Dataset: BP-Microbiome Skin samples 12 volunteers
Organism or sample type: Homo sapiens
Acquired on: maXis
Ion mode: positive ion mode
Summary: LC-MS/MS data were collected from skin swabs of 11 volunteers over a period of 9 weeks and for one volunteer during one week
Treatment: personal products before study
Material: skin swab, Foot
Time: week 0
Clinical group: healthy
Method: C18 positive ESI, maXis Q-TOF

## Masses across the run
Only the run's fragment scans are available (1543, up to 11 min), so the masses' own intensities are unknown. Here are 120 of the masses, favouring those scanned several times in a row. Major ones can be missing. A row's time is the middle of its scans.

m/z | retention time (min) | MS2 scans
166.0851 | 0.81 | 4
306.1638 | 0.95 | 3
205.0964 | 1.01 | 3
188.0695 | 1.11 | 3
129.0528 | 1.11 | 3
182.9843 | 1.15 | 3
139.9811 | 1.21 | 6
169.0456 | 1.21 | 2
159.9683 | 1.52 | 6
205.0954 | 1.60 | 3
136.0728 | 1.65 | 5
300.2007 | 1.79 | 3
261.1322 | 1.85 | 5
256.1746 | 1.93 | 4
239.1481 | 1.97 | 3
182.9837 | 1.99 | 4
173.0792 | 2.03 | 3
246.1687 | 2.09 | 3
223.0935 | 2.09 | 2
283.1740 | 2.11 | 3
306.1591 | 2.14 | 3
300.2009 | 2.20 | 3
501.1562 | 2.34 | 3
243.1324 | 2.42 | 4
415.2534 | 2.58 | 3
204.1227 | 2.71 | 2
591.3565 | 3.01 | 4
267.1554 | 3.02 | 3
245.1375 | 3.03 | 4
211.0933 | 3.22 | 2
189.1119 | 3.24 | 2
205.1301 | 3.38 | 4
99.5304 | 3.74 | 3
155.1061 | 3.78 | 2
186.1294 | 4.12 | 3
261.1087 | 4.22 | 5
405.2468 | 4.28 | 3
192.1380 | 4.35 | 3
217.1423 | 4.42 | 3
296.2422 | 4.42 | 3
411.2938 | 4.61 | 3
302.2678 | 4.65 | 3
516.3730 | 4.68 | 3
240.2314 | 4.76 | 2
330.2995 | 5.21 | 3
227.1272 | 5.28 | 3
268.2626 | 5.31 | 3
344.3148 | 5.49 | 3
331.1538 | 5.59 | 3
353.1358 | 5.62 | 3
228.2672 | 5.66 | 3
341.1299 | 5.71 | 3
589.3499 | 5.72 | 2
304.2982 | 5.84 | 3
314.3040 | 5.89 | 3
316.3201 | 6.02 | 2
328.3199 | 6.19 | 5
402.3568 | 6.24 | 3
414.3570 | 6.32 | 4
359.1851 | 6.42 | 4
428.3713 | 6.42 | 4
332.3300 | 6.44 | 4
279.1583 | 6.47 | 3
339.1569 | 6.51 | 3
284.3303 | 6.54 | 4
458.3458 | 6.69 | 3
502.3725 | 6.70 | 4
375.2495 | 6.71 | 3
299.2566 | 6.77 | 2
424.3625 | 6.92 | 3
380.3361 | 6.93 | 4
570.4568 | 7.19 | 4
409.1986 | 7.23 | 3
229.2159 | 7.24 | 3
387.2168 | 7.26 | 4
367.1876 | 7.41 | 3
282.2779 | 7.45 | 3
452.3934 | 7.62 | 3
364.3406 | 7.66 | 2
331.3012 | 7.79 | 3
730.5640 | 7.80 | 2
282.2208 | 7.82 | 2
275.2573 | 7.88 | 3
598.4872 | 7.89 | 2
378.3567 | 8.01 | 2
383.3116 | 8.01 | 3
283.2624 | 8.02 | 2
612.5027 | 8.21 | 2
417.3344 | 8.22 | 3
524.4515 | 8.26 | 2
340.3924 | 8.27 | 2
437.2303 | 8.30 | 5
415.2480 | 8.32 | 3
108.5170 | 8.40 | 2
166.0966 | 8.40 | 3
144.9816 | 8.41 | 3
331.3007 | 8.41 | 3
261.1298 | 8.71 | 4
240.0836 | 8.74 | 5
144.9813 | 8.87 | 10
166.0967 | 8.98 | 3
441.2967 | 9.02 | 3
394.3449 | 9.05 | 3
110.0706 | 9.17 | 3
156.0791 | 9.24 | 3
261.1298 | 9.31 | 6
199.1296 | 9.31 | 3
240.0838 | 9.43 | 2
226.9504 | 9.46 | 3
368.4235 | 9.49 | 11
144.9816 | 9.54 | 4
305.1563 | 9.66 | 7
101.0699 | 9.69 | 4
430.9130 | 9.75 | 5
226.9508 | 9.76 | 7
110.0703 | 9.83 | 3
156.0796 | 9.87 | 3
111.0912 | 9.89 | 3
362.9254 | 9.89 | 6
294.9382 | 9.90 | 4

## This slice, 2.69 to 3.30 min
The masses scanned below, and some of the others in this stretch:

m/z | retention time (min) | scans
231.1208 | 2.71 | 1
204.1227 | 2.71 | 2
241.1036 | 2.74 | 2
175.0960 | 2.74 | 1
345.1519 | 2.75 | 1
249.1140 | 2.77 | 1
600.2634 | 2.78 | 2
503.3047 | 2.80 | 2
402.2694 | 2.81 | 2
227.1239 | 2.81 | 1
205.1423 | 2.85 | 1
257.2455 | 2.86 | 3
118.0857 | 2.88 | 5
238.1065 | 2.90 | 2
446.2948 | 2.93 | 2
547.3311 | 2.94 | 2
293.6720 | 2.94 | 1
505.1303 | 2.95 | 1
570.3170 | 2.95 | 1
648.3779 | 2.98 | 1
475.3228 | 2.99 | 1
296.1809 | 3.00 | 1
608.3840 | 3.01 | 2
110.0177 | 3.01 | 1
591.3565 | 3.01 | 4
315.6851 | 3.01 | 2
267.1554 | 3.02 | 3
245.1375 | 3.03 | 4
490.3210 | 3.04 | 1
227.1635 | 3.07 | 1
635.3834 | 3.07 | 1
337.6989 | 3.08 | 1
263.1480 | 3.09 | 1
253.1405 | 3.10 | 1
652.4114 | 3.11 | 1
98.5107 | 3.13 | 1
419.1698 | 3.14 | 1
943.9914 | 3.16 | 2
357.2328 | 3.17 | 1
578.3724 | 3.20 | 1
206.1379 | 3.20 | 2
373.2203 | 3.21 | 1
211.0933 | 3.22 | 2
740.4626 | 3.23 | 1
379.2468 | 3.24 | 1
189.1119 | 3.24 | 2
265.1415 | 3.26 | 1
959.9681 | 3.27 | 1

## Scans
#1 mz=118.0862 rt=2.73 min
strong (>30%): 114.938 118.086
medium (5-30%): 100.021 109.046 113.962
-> Tentative composition C5H12NO2+.

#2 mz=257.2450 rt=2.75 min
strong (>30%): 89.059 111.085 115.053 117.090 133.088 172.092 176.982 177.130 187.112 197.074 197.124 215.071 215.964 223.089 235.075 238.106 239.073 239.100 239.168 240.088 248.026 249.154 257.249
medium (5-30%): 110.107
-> Tentative composition C16H33O2+. A better scan would help confirm this. Much of the strong signal is not assigned to this ion.

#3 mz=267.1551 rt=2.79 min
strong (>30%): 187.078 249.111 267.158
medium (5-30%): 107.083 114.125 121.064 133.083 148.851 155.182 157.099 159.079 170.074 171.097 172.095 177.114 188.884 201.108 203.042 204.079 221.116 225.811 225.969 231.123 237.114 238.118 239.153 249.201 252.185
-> Tentative composition C13H24NaO4+. This ion alone may not settle the call. Much of the strong signal is not assigned to this ion.

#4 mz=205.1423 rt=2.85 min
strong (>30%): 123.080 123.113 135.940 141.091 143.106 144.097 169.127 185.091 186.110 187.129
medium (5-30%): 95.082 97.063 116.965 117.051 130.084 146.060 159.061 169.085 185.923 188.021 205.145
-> Composition C10H21O4+; not identified further. A better scan would help confirm this. Much of the strong signal is not assigned to this ion.

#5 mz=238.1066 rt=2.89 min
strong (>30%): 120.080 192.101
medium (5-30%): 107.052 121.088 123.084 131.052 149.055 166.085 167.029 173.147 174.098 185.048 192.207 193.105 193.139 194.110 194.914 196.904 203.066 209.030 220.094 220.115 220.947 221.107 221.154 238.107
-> Tentatively N-lactoyl-phenylalanine, CC(O)C(=O)NC(Cc1ccccc1)C(=O)O or a related isomer (C12H15NO4, [M+H]+).

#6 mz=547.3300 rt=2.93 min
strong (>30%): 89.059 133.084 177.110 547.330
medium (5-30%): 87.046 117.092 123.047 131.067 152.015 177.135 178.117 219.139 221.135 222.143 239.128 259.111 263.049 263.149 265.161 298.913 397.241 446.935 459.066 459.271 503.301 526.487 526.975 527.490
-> Composition C24H51O13+; not identified further. A better scan would help confirm this. Much of the strong signal is not assigned to this ion.

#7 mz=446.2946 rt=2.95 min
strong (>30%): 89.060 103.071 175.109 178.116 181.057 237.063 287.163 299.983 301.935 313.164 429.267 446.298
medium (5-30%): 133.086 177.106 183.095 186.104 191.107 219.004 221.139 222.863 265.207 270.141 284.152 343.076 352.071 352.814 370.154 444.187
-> Mass differences fit NH3 to 429.267. Small ions: 89.060 C4H9O2+.

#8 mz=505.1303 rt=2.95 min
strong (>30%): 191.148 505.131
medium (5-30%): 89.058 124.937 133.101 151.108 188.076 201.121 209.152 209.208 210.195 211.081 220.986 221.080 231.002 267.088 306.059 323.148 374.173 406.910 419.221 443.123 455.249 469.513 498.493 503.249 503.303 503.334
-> Tentative composition C22H26NaO12+. This ion alone may not settle the call. Much of the strong signal is not assigned to this ion.

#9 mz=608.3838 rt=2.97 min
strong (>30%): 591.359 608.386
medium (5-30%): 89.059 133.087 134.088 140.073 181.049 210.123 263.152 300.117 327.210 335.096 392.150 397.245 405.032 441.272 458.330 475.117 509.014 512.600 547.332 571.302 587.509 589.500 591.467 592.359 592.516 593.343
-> Composition C26H58NO14+; not identified further. A better scan would help confirm this.

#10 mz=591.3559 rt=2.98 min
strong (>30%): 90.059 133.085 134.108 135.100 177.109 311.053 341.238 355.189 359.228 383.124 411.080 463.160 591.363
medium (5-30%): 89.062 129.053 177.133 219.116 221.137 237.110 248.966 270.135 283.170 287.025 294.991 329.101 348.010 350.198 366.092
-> Composition C26H55O14+; not identified further. A better scan would help confirm this. Much of the strong signal is not assigned to this ion.

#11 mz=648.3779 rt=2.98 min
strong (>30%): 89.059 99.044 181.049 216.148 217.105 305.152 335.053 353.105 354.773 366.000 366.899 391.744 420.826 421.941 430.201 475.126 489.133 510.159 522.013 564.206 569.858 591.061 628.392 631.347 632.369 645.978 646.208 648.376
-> Mass differences fit NH3 to 631.347. Small ions: 89.059 C4H9O2+.

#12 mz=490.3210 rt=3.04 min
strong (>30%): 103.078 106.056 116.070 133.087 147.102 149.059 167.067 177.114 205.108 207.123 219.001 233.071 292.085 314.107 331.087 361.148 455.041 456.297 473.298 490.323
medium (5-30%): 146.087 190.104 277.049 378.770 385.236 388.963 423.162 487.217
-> Tentative composition C21H48NO11+. A better scan would help confirm this. Much of the strong signal is not assigned to this ion.

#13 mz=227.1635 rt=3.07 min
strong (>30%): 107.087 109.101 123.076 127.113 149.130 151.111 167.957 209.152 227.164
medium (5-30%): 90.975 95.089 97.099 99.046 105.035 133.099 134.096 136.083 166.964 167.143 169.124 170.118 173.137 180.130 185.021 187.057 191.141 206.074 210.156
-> Tentative composition C13H23O3+.

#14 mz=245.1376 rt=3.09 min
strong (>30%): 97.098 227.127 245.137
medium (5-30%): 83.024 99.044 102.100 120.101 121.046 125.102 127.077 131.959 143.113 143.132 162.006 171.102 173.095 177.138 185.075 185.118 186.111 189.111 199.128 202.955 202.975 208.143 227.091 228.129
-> Tentative composition C12H21O5+. A better scan would help confirm this. Much of the strong signal is not assigned to this ion.

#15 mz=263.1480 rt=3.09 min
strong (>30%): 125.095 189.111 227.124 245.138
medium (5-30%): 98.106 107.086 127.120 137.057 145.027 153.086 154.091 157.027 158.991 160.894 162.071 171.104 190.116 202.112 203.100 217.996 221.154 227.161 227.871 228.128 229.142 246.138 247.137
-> Tentative composition C12H23O6+.

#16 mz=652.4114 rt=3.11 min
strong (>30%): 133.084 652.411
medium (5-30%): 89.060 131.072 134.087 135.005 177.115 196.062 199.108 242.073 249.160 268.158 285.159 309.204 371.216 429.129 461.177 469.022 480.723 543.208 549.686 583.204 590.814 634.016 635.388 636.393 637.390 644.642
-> Tentative composition C28H62NO15+.

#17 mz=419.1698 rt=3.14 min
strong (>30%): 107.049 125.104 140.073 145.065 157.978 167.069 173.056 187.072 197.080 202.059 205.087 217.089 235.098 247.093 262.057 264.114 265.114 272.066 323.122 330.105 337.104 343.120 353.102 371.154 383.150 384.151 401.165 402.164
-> Composition C22H27O8+; not identified further. A better scan would help confirm this. Much of the strong signal is not assigned to this ion.

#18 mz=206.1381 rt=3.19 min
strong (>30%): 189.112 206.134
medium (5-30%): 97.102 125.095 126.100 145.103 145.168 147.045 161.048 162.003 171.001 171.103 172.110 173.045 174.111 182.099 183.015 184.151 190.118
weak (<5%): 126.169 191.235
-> Tentative composition C9H20NO4+.
Peaks: 97.102 C7H13+; 125.095 C8H13O+; 171.103 C9H15O3+; 174.111 C8H16NO3+; 189.112 C9H17O4+

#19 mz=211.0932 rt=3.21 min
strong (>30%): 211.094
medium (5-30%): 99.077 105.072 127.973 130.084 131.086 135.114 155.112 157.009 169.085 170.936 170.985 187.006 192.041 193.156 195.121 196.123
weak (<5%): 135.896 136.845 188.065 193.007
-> Composition C9H16NaO4+; not identified further. This ion alone may not settle the call.

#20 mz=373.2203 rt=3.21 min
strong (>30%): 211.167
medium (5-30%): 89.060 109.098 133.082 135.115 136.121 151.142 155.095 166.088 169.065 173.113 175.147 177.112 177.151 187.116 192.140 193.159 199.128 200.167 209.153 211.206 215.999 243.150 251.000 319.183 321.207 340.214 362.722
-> Composition C19H33O7+; not identified further. A better scan would help confirm this. Much of the strong signal is not assigned to this ion.

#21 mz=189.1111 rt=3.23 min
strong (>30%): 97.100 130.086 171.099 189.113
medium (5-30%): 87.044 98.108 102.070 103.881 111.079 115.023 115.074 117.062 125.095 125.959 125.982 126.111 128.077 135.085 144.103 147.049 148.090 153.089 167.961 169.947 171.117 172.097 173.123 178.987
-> Composition C9H17O4+; not identified further. A better scan would help confirm this. Much of the strong signal is not assigned to this ion.

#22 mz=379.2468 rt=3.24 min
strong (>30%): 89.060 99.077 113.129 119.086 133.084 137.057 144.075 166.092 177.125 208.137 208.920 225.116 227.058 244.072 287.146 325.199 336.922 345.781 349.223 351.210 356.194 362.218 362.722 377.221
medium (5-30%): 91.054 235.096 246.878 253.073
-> Mass differences fit NH3 to 362.218. Small ions: 144.075 C5H10N3O2+, 119.086 C9H11+, 91.054 C7H7+, 89.060 C4H9O2+.

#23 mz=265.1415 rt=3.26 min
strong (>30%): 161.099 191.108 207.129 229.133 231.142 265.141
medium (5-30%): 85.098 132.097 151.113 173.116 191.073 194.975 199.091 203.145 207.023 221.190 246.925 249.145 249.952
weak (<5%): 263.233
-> Tentative composition C13H22NaO4+. This ion alone may not settle the call. Much of the strong signal is not assigned to this ion.

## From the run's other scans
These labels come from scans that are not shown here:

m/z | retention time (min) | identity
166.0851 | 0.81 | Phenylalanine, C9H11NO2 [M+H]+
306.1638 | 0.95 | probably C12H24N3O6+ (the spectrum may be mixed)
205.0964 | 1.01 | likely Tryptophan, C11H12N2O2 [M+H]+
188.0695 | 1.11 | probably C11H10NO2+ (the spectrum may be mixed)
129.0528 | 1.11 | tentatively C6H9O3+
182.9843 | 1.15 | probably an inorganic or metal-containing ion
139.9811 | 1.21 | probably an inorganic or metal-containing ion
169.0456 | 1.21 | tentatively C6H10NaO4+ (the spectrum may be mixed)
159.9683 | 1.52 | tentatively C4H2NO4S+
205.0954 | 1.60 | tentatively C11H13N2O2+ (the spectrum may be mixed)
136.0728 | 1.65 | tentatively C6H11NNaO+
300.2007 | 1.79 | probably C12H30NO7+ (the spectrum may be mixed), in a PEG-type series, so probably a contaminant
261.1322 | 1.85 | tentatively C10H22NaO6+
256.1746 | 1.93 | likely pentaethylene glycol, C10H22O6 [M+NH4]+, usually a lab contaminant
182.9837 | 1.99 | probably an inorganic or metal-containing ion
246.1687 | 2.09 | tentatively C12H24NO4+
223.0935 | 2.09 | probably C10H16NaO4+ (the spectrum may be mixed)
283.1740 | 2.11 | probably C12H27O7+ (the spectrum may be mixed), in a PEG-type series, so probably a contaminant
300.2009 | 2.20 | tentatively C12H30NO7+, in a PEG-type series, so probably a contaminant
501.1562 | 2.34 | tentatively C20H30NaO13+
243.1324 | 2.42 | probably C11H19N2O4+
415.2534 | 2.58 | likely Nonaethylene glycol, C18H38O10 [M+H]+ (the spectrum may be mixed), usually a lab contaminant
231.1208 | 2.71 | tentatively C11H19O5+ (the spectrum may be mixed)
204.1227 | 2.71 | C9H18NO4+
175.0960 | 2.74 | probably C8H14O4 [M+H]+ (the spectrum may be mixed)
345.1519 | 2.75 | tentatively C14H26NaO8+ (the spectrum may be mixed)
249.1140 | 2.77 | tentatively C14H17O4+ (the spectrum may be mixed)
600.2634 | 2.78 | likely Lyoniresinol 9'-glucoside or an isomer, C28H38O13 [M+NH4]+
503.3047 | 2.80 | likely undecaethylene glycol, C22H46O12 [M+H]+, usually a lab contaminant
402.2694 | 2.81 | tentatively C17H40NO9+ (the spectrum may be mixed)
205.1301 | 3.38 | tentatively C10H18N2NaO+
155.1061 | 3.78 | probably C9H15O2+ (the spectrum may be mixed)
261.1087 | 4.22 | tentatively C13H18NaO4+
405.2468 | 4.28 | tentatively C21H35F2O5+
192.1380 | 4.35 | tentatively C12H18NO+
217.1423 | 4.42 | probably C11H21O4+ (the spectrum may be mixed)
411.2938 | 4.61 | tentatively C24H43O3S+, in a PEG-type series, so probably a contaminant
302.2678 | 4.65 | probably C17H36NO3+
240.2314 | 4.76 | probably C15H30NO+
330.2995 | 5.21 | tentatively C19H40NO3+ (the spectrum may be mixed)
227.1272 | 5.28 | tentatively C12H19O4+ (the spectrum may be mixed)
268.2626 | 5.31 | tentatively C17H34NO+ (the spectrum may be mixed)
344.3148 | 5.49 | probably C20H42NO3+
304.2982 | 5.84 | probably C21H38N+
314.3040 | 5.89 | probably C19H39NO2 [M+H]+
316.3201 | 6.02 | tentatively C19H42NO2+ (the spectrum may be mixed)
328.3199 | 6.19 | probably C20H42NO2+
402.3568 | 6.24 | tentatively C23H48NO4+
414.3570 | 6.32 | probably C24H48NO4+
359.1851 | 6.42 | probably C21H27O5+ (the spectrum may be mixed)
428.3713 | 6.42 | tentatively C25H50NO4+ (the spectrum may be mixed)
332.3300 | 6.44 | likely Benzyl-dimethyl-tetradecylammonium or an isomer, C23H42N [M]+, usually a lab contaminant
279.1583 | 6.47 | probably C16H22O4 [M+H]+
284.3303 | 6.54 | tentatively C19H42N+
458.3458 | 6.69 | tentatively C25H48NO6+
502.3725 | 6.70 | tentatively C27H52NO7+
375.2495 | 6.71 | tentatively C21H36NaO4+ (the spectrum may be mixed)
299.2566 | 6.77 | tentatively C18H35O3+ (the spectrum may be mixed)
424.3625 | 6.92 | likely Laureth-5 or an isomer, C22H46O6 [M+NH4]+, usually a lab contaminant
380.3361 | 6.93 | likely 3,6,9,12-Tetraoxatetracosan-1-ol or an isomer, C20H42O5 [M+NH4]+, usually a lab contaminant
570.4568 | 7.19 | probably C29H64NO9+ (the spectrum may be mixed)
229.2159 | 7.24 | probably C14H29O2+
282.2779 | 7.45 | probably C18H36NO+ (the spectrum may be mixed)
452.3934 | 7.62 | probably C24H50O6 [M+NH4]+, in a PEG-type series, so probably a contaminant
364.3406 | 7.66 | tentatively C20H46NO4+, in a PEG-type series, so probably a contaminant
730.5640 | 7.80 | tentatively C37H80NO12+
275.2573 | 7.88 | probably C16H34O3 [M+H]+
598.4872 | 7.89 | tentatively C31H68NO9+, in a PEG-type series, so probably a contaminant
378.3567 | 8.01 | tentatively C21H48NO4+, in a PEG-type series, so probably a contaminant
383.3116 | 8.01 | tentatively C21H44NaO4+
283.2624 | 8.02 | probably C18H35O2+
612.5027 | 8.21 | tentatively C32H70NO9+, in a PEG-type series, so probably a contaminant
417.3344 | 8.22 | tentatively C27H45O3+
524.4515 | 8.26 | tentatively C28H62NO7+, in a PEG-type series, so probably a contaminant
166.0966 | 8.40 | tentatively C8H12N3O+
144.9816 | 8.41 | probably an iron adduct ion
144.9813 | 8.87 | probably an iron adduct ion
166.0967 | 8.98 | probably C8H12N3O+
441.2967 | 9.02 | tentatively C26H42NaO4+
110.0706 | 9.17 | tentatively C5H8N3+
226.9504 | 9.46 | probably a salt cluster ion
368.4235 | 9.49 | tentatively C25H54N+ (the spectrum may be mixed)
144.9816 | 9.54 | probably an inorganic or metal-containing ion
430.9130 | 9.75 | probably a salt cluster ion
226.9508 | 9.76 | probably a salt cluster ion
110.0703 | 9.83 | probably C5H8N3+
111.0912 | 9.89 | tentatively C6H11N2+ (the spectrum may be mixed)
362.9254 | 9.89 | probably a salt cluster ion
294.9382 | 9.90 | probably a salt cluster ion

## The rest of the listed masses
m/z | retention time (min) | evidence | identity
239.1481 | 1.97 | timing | probably [M+H]+ of the molecule that gives 256.1746 (likely pentaethylene glycol), usually a lab contaminant
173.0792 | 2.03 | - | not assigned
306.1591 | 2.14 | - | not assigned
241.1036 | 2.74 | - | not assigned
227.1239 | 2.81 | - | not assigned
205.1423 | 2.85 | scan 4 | probably C10H21O4+ (the spectrum may be mixed)
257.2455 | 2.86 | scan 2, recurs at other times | tentatively C16H33O2+ (the spectrum may be mixed) (perhaps background, or a peak's tail)
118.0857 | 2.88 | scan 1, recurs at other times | tentatively C5H12NO2+ (perhaps background, or a peak's tail)
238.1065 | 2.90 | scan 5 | tentatively N-lactoyl-phenylalanine or an isomer, C12H15NO4 [M+H]+
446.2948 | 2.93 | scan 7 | not assigned
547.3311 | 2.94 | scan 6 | probably C24H51O13+ (the spectrum may be mixed), in a PEG-type series, so probably a contaminant
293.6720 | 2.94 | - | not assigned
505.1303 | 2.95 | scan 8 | tentatively C22H26NaO12+ (the spectrum may be mixed)
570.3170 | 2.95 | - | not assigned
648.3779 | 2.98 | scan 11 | not assigned
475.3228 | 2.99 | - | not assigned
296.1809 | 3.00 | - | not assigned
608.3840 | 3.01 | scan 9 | probably C26H58NO14+
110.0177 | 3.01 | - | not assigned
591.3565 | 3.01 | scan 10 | probably C26H55O14+ (the spectrum may be mixed), in a PEG-type series, so probably a contaminant
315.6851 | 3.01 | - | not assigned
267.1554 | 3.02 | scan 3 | tentatively C13H24NaO4+ (the spectrum may be mixed)
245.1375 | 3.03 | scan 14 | tentatively C12H21O5+ (the spectrum may be mixed)
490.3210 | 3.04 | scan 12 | tentatively C21H48NO11+ (the spectrum may be mixed)
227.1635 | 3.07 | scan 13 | tentatively C13H23O3+
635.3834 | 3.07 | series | probably a PEG-type polymer or detergent, in a series 44.026 Da apart in neutral mass
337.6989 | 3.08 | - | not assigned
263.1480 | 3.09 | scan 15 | tentatively C12H23O6+
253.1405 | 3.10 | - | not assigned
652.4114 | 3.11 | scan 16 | tentatively C28H62NO15+
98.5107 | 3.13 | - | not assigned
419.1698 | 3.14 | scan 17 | probably C22H27O8+ (the spectrum may be mixed)
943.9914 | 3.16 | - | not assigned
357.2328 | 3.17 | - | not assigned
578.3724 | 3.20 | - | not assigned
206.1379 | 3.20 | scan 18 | tentatively C9H20NO4+
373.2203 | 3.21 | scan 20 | probably C19H33O7+ (the spectrum may be mixed)
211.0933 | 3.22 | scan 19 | probably C9H16NaO4+
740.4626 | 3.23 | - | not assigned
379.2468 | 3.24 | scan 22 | not assigned
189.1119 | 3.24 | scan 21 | probably C9H17O4+ (the spectrum may be mixed)
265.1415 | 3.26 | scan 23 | tentatively C13H22NaO4+ (the spectrum may be mixed)
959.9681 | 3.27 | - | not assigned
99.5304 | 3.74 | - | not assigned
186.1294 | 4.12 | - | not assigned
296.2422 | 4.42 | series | probably a PEG-type polymer or detergent, in a series 44.026 Da apart in neutral mass
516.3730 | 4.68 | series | probably a PEG-type polymer or detergent, in a series 44.026 Da apart in neutral mass
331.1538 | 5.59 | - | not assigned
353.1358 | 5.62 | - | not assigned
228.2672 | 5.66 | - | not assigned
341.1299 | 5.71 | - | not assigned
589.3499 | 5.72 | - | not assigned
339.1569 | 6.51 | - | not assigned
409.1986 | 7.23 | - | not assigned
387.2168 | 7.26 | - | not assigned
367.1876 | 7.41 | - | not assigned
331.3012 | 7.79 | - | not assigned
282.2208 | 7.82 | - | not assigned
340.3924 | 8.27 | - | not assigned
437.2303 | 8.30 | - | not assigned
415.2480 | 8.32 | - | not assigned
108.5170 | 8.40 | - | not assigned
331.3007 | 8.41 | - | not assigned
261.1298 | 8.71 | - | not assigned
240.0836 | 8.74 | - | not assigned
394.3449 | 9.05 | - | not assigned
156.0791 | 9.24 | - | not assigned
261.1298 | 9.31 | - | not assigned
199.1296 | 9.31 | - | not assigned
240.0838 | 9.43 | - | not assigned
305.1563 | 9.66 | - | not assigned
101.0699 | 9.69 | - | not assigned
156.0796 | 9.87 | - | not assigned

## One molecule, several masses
- At 1.93 min, 2 masses probably come from one molecule, likely pentaethylene glycol (C10H22O6), usually a lab contaminant: 256.1746 [M+NH4]+ and 239.1481 [M+H]+.